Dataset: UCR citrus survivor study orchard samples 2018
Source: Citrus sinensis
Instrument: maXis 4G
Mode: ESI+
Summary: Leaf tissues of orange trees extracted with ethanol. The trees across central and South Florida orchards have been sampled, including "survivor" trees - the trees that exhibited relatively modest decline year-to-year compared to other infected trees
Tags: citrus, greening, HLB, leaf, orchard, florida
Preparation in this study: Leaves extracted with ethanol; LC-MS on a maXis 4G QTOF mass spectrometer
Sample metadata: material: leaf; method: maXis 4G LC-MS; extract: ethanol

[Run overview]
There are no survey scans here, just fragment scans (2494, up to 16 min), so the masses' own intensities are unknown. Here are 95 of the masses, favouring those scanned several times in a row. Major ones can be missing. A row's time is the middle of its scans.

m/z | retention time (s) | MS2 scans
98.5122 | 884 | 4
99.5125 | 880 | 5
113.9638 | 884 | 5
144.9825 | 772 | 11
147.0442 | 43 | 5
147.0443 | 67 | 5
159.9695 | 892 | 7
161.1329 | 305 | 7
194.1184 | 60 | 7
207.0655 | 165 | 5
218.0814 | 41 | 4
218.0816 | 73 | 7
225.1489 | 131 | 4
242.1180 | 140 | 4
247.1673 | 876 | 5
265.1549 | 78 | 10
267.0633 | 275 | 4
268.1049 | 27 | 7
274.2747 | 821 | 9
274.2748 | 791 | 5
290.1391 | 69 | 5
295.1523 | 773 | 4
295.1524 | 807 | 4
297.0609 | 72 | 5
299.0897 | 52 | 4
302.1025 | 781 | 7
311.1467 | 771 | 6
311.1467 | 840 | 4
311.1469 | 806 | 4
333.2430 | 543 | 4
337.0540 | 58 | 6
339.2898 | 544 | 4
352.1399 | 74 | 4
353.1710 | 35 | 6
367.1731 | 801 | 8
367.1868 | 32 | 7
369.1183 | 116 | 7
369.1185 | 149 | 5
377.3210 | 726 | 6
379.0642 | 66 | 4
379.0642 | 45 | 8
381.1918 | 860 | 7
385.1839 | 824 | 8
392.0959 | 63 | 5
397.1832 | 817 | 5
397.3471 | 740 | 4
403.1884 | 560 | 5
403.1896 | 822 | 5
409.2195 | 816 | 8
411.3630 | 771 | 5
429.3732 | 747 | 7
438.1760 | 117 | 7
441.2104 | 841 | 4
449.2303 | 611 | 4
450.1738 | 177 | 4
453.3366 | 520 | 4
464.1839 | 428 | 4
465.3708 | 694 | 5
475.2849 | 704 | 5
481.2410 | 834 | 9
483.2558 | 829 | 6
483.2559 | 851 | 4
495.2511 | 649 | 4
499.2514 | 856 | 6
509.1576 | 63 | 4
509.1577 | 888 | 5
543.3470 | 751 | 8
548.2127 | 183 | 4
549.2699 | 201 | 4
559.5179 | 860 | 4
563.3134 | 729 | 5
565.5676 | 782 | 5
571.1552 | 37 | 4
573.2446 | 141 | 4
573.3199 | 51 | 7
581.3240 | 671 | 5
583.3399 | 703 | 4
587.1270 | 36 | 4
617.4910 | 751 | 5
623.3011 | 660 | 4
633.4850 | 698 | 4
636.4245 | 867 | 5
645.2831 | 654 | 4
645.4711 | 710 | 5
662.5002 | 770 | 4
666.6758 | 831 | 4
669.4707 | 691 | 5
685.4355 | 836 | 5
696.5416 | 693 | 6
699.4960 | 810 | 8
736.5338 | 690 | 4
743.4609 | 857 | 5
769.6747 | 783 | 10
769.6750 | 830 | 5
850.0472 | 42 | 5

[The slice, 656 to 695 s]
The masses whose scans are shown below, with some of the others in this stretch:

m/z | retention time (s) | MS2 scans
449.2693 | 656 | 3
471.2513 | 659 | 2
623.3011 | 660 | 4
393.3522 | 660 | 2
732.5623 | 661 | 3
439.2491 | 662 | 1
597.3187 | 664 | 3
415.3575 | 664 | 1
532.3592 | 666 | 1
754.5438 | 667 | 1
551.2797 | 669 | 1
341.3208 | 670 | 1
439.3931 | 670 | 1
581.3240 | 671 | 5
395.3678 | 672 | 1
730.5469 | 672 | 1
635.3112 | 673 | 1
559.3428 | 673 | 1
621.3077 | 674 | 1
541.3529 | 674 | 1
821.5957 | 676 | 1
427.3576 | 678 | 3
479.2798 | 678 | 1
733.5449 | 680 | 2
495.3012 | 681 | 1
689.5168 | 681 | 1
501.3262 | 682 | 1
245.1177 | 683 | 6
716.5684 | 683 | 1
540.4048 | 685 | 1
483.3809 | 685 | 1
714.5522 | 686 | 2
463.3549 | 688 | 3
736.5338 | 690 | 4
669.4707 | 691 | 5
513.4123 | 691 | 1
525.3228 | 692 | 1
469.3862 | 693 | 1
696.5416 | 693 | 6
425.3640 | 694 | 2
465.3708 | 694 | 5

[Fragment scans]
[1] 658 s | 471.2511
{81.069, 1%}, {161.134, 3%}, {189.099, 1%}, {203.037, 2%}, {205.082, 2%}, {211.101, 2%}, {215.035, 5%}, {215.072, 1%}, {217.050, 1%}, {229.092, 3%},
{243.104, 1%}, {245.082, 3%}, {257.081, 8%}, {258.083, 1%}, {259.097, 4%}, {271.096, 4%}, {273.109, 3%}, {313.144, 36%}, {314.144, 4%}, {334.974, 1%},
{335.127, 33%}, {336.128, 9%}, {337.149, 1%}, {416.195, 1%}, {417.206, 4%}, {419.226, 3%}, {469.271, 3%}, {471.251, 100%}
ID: Tentative composition C29H36NaO4+. Another ion of the same compound would help confirm this.
Peak formulas, by exact mass: 215.035: C12H7O4+; 245.082: C14H13O4+; 257.081: C15H13O4+; 259.097: C15H15O4+; 271.096: C16H15O4+; 273.109: C14H18NaO4+; 313.144: C19H21O4+; 471.251: C29H36NaO4+ (precursor)

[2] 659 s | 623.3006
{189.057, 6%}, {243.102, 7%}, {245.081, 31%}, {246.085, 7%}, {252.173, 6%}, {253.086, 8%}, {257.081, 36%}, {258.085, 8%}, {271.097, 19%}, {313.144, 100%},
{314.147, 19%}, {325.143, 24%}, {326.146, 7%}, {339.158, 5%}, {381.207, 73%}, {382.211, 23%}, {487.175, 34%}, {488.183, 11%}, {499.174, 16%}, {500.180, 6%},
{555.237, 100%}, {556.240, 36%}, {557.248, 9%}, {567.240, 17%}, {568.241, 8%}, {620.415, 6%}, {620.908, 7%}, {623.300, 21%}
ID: C39H43O7+; most likely C39H42O7 as [M+H]+. No structure assigned.
Peak formulas, by exact mass: 243.102: C15H15O3+; 245.081: C14H13O4+; 253.086: C16H13O3+; 257.081: C15H13O4+; 271.097: C16H15O4+; 313.144: C19H21O4+; 325.143: C20H21O4+; 339.158: C21H23O4+; 381.207: C24H29O4+; 487.175: C29H27O7+; 488.183: C29H28O7+•; 499.174: C30H27O7+; 555.237: C34H35O7+ (C5H8 lost); 567.240: C35H35O7+ (C4H8 lost); 623.300: C39H43O7+ (precursor)

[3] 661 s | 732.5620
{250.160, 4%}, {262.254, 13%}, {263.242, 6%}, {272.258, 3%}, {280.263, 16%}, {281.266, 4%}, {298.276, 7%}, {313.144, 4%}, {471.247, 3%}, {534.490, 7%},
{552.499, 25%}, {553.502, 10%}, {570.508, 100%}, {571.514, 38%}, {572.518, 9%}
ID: Composition C40H78NO10+; not identified further.

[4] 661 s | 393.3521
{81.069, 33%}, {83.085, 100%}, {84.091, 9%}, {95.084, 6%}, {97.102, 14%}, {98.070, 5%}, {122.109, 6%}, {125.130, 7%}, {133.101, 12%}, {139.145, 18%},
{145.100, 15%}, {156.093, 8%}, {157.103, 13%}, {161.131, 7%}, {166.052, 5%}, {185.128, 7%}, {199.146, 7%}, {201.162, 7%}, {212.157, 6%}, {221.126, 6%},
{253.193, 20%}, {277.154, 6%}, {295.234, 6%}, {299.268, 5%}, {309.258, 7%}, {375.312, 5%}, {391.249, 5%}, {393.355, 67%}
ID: Low-mass fragments fit 133.101 C10H13+, 81.069 C6H9+.

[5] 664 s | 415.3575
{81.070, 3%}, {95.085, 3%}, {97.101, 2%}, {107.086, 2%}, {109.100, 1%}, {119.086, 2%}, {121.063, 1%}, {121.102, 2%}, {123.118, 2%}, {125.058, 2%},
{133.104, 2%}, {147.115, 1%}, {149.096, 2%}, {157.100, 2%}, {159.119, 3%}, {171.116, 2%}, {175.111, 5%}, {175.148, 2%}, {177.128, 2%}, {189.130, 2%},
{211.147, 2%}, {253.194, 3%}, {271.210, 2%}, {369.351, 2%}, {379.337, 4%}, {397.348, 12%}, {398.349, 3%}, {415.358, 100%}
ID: C28H47O2+; most likely C28H46O2 as [M+H]+. No structure assigned. Likely class: Steroids and steroid derivatives.
Ranked candidates for C28H46O2 [M+H]+: CC(C)C(C)CCC(C)C1CCC2C3C(C=O)=C4CC(O)CCC4(C)C3CCC12C 17%; 7-Ketocampesterol, CC(C)C(C)CCC(C)C1CCC2C3C(=O)C=C4CC(O)CCC4(C)C3CCC12C 12%; CCC(CCCC1CCC2C3C(=O)C=C4CC(O)CCC4(C)C3CCC12C)C(C)C 3%; none of these 68%
Peak formulas, by exact mass: 81.070: C6H9+; 95.085: C7H11+; 97.101: C7H13+; 107.086: C8H11+; 119.086: C9H11+; 121.102: C9H13+; 123.118: C9H15+; 149.096: C10H13O+; 175.111: C12H15O+; 175.148: C13H19+; 177.128: C12H17O+; 369.351: C27H45+ (CH2O2 lost); 379.337: C28H43+ (2 H2O lost); 397.348: C28H45O+ (H2O lost); 415.358: C28H47O2+ (precursor)

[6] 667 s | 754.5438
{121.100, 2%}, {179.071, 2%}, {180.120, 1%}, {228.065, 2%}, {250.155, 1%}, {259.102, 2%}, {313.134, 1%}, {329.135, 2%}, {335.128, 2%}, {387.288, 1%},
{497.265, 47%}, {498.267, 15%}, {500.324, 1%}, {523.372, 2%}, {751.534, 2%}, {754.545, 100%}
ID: Tentative composition C40H77NNaO10+. This scan alone may not settle the call.

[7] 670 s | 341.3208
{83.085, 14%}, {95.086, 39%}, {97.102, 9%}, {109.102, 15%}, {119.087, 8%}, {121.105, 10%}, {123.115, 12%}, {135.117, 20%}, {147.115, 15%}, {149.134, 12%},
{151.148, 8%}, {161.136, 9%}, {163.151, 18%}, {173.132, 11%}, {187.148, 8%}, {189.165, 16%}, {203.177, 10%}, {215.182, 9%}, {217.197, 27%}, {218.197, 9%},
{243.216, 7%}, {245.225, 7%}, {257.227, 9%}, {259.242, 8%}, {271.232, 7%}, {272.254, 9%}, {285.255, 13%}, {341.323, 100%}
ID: Tentative composition C25H41+. This scan alone may not settle the call.

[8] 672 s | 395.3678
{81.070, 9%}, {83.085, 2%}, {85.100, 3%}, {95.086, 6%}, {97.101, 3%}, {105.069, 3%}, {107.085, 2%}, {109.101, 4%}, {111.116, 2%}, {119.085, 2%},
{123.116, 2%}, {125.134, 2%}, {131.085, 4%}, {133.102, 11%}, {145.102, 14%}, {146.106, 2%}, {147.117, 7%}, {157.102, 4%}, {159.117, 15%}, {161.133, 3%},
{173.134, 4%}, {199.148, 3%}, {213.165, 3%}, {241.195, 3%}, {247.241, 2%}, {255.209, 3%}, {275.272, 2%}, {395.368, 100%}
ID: Tentative composition C29H47+. Likely class: Steroids and steroid derivatives.
Ranked candidates: Ikshusterol, CCC(CCC(C)C1CCC2C3C(O)C=C4CC(O)CCC4(C)C3CCC12C)C(C)C as [M+H-2H2O]+ 19%; Stigmast-4-ene-3,6-diol, CCC(CCC(C)C1CCC2C3CC(O)C4=CC(O)CCC4(C)C3CCC12C)C(C)C as [M+H-2H2O]+ 4%; CCC(CCC(C)C1CCC2C3C=CC4=CC=CCC4(C)C3CCC12C)C(C)C as [M+H]+ 4%; none of these 73%
Peak formulas, by exact mass: 81.070: C6H9+; 83.085: C6H11+; 85.100: C6H13+; 95.086: C7H11+; 97.101: C7H13+; 105.069: C8H9+; 107.085: C8H11+; 109.101: C8H13+; 123.116: C9H15+; 125.134: C9H17+; 131.085: C10H11+; 133.102: C10H13+; 145.102: C11H13+; 147.117: C11H15+; 157.102: C12H13+; 159.117: C12H15+; 161.133: C12H17+; 199.148: C15H19+; 213.165: C16H21+; 241.195: C18H25+; 395.368: C29H47+ (precursor)

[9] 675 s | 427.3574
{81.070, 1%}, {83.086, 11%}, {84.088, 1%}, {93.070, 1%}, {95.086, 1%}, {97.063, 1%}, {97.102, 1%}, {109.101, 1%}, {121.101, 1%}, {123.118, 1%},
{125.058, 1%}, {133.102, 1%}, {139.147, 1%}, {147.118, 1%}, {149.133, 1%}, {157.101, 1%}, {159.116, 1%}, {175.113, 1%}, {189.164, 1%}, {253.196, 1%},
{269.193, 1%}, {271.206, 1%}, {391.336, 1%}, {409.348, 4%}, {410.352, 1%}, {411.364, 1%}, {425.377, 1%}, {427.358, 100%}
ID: Composition C29H47O2+; not identified further. Likely class: Steroids and steroid derivatives.
Peak formulas, by exact mass: 81.070: C6H9+; 83.086: C6H11+; 93.070: C7H9+; 95.086: C7H11+; 97.102: C7H13+; 109.101: C8H13+; 121.101: C9H13+; 123.118: C9H15+; 133.102: C10H13+; 147.118: C11H15+; 149.133: C11H17+; 157.101: C12H13+; 159.116: C12H15+; 175.113: C12H15O+; 189.164: C14H21+; 253.196: C19H25+; 271.206: C19H27O+; 391.336: C29H43+ (2 H2O lost); 409.348: C29H45O+ (H2O lost); 427.358: C29H47O2+ (precursor)

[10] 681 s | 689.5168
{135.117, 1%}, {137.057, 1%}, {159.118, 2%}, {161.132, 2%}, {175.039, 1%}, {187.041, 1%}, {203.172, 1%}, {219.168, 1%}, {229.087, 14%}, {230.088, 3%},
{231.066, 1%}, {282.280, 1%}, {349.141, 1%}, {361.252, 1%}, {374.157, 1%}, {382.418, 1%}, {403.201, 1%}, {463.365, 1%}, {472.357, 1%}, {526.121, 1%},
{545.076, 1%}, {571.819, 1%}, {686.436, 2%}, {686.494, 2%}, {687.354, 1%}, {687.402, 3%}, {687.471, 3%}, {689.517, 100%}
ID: Low-mass fragments fit 161.132 C12H17+, 159.118 C12H15+, 135.117 C10H15+.

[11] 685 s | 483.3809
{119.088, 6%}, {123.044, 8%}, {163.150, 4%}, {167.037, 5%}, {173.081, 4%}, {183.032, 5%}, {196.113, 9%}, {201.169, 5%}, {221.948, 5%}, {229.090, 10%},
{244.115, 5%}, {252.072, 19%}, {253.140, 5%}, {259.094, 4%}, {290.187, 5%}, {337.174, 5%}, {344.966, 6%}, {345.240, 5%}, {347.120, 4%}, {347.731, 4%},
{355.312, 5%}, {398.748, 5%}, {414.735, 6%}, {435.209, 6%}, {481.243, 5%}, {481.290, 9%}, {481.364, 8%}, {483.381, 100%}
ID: Low-mass fragments fit 173.081 C8H13O4+, 123.044 C7H7O2+.

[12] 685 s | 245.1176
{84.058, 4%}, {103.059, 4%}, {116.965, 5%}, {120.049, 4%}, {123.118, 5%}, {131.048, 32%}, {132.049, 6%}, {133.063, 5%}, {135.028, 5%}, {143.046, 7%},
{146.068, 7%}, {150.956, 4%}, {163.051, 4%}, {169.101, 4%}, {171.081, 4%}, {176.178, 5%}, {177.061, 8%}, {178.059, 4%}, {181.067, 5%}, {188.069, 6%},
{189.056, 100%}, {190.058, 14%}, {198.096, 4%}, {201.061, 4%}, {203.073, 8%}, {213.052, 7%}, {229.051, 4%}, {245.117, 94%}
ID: Composition C15H17O3+; not identified further.

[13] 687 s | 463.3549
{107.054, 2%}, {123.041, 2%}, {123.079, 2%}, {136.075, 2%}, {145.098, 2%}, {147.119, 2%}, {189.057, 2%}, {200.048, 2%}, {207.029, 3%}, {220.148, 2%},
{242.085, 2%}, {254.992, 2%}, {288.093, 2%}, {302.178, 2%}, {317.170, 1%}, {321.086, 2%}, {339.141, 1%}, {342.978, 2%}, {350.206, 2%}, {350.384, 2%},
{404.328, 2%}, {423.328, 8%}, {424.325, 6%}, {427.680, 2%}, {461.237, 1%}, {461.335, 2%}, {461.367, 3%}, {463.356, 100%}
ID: Tentative composition C30H48NaO2+.

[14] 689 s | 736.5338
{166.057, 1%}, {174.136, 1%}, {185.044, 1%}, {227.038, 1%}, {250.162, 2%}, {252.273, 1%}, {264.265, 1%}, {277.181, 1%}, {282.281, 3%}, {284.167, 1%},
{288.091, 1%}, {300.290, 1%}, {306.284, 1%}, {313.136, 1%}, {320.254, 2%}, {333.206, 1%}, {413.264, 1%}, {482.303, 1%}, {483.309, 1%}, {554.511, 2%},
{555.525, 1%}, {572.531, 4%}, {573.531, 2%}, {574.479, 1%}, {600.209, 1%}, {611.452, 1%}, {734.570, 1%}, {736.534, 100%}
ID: Tentative composition C40H75NNaO9+. This scan alone may not settle the call.

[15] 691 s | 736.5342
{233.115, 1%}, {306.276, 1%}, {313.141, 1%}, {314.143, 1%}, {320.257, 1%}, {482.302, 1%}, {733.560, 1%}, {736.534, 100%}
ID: Tentative composition C40H75NNaO9+. This scan alone may not settle the call.
Peak formulas, by exact mass: 233.115: C12H18NaO3+; 306.276: C18H37NNaO+; 320.257: C18H35NNaO2+; 736.534: C40H75NNaO9+ (precursor)

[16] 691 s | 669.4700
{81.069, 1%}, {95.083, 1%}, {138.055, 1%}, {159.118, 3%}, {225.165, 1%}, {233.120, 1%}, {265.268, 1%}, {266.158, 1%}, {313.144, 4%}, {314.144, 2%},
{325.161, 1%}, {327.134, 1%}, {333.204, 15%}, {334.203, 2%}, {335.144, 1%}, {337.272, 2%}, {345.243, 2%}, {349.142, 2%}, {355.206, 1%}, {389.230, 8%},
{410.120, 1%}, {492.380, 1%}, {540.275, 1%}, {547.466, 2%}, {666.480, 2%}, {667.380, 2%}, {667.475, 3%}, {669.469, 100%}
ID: Tentative composition C39H66NaO7+. This spectrum alone may not be enough to confirm it.
Peak formulas, by exact mass: 81.069: C6H9+; 313.144: C19H21O4+; 333.204: C18H30NaO4+; 337.272: C19H38NaO3+; 345.243: C22H33O3+; 355.206: C26H27O+; 389.230: C21H34NaO5+; 669.469: C39H66NaO7+ (precursor)

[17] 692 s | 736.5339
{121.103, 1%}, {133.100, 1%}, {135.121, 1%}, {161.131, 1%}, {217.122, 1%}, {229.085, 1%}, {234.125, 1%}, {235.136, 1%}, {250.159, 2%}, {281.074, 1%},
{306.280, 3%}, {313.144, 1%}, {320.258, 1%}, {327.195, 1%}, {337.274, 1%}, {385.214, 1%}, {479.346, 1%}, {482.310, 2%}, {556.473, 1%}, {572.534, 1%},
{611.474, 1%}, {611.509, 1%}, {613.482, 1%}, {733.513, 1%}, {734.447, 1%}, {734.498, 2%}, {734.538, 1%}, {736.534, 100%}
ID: Tentative composition C40H75NNaO9+. This scan alone may not settle the call.
Peak formulas, by exact mass: 229.085: C14H13O3+; 235.136: C17H17N+•; 250.159: C18H20N+; 306.280: C20H36NO+; 313.144: C19H21O4+; 320.258: C20H34NO2+; 327.195: C21H27O3+; 337.274: C21H37O3+; 736.534: C40H75NNaO9+ (precursor)

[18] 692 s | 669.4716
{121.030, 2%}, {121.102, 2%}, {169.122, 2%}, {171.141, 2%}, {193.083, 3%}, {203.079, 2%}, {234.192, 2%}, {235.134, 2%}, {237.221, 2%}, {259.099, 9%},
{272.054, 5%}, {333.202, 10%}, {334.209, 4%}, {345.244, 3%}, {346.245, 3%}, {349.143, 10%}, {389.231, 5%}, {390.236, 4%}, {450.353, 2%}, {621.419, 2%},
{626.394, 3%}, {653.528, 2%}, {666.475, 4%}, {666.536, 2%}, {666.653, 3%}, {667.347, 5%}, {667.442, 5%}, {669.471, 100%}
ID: Low-mass fragments fit 169.122 C10H17O2+, 121.102 C9H13+.

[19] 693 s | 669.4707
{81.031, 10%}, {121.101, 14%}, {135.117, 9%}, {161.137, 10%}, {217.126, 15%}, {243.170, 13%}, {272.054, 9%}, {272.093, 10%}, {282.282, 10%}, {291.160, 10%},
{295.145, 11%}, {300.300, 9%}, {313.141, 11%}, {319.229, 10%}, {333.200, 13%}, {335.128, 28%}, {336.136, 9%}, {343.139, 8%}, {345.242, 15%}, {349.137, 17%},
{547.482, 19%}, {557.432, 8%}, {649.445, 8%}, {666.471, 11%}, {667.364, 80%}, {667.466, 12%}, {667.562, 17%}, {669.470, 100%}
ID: Low-mass fragments fit 135.117 C10H15+, 121.101 C9H13+.

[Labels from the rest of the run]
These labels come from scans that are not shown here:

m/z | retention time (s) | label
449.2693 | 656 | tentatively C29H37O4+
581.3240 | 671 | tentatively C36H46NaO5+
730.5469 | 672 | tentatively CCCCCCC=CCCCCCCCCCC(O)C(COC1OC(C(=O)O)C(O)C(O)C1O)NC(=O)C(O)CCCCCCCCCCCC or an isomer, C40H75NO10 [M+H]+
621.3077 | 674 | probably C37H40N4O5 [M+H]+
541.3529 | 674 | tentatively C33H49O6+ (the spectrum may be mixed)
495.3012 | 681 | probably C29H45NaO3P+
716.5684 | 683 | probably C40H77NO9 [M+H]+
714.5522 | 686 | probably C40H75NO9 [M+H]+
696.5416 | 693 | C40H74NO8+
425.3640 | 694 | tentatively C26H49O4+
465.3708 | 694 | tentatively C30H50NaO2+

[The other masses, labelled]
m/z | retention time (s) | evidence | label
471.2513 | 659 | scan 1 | tentatively C29H36NaO4+
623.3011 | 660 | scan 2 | probably C39H42O7 [M+H]+
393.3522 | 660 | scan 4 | not assigned
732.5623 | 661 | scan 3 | probably C40H78NO10+
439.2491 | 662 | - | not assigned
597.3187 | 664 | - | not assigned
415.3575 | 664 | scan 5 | probably C28H46O2 [M+H]+
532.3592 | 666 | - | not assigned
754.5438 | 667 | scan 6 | tentatively C40H77NNaO10+
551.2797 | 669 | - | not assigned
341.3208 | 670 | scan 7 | tentatively C25H41+
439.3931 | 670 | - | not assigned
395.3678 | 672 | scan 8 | tentatively C29H47+
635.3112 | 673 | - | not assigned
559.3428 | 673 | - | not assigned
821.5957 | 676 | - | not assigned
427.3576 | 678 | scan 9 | C29H47O2+
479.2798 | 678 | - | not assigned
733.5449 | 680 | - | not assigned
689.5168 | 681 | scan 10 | not assigned
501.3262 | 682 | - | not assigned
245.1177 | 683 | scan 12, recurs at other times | probably C15H17O3+ (perhaps background, or a peak's tail)
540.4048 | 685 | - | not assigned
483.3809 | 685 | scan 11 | not assigned
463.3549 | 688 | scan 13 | tentatively C30H48NaO2+
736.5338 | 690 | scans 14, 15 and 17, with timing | probably [M+Na]+ of the molecule that gives 714.5522 (C40H75NO9)
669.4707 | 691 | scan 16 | tentatively C39H66NaO7+
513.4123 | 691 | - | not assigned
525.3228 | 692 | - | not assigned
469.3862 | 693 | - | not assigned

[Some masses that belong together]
- At 686 s, 2 masses probably come from one molecule, C40H75NO9: 714.5522 [M+H]+ and 736.5338 [M+Na]+.